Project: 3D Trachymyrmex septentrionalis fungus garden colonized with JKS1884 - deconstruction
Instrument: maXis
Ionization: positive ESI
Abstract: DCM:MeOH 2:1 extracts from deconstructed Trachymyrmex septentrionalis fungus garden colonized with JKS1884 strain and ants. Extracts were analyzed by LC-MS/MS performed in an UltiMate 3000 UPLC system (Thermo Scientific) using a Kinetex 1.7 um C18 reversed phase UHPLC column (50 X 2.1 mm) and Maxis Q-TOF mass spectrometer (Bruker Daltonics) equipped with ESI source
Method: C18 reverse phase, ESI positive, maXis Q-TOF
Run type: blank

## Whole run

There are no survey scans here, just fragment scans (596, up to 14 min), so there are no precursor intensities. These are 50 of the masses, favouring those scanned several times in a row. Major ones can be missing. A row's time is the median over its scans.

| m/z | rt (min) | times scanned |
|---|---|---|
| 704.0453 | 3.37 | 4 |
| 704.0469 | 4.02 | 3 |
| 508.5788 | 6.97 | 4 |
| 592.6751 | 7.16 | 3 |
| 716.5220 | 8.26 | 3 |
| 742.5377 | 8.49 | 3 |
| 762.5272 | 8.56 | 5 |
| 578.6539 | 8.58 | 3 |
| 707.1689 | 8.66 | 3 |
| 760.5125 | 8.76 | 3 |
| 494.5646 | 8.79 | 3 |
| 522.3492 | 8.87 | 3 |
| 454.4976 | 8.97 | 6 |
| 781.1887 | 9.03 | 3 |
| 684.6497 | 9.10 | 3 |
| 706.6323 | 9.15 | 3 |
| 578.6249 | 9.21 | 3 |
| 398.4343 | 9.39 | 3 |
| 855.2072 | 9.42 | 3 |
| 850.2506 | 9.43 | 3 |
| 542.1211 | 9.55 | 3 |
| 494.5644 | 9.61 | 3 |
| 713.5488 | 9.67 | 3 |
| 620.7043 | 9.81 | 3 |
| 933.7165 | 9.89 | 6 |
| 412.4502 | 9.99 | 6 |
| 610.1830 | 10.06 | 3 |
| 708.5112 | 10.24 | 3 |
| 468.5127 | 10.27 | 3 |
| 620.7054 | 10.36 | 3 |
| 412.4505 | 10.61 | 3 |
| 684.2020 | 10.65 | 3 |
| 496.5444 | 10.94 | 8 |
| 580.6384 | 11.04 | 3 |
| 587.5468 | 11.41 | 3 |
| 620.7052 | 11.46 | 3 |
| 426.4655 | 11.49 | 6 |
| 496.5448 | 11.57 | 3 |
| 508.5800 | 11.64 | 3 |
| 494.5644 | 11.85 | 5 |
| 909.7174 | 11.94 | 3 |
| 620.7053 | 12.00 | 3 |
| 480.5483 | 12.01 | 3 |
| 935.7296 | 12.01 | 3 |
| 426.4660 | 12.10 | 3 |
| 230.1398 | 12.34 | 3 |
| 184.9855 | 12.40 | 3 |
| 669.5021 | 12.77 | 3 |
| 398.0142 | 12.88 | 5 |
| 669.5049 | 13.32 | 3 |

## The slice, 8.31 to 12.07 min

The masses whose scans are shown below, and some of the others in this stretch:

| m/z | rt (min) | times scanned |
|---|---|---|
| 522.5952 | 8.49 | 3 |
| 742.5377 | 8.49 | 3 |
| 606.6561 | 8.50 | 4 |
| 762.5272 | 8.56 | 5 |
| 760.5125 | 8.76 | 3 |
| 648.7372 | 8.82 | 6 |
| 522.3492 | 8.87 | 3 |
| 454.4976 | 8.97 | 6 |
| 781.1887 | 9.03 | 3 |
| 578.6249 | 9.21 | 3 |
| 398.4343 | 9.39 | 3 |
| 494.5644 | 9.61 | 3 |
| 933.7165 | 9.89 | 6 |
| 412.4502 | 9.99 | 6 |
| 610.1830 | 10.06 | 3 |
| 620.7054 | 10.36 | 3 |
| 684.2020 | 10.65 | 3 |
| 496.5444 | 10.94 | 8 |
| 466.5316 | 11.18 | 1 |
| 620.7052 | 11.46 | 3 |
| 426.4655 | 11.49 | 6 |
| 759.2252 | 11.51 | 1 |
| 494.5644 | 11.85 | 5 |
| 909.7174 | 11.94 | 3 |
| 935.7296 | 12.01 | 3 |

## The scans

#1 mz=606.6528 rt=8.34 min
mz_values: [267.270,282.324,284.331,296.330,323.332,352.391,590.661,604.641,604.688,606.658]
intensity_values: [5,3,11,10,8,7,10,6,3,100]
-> Formula candidates: C41H84NO+ 0.50. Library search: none.

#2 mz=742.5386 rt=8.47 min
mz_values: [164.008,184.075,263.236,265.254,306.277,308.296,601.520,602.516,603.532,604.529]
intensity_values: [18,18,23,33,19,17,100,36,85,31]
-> Composition C41H77NO8P+; not identified further. A better scan would help confirm this.
Peaks:
  604.529 C38H70NO4+
  602.516 C38H68NO4+
  601.520 C39H69O4+
  308.296 C20H38NO+
  265.254 C18H33O+
  263.236 C18H31O+
  184.075 C12H10NO+

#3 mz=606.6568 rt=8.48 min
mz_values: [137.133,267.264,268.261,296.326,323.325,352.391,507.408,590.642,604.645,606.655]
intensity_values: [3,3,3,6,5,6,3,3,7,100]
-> Small ions: 137.133 C10H17+. No confident formula. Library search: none.

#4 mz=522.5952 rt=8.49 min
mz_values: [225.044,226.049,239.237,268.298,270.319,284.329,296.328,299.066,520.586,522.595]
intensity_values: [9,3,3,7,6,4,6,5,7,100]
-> Best ion formula, uncertain: C36H76N+. A better scan would help confirm this.

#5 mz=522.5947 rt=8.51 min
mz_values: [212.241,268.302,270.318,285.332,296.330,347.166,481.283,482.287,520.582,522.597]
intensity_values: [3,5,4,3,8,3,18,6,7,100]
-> Best ion formula, uncertain: C36H76N+. A better scan would help confirm this.

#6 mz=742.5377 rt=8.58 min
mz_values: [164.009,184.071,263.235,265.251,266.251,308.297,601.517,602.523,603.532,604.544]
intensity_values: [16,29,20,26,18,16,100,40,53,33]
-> Composition C41H77NO8P+; not identified further.

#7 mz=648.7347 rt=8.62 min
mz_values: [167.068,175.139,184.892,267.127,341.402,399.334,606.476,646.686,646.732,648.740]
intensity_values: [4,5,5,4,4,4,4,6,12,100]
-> Best ion formula, uncertain: C45H94N+. A better scan would help confirm this.

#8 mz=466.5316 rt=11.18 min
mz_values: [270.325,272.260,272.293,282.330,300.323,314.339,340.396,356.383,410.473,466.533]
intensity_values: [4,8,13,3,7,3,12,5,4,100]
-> Best ion formula, uncertain: C32H68N+. A better scan would help confirm this.

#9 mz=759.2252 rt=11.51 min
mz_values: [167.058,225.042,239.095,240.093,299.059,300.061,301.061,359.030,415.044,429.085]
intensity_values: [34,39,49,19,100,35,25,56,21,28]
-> Likely siloxane background ion.

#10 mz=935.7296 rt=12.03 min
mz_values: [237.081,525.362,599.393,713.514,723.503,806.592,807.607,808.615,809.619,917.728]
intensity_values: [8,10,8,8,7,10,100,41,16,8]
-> Best ion formula, uncertain: C57H100NaO8+. The call may need more than this one scan.

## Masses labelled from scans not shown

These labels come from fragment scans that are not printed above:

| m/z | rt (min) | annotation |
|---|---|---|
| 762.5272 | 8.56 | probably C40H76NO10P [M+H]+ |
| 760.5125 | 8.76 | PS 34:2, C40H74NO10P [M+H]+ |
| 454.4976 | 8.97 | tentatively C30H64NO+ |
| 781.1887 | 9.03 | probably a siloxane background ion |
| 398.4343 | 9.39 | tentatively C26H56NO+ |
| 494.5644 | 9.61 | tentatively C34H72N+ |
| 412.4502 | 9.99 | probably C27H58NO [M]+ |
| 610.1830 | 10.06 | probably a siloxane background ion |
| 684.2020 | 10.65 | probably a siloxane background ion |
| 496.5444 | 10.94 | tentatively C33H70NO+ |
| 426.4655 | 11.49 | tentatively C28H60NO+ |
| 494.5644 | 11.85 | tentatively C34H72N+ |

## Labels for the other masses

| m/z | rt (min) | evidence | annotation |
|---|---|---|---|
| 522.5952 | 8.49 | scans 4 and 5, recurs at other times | tentatively C36H76N+ (perhaps background, or a peak's tail) |
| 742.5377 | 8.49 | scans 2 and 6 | probably C41H77NO8P+ |
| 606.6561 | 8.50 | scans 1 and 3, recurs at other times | unlabelled (perhaps background, or a peak's tail) |
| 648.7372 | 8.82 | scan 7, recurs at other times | tentatively C45H94N+ (perhaps background, or a peak's tail) |
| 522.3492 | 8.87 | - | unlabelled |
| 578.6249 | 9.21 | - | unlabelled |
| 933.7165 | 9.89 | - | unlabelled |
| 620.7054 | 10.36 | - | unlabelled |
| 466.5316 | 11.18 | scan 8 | tentatively C32H68N+ |
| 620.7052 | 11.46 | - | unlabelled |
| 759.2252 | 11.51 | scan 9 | probably a siloxane background ion |
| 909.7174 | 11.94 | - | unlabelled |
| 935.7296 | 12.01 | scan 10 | tentatively C57H100NaO8+ |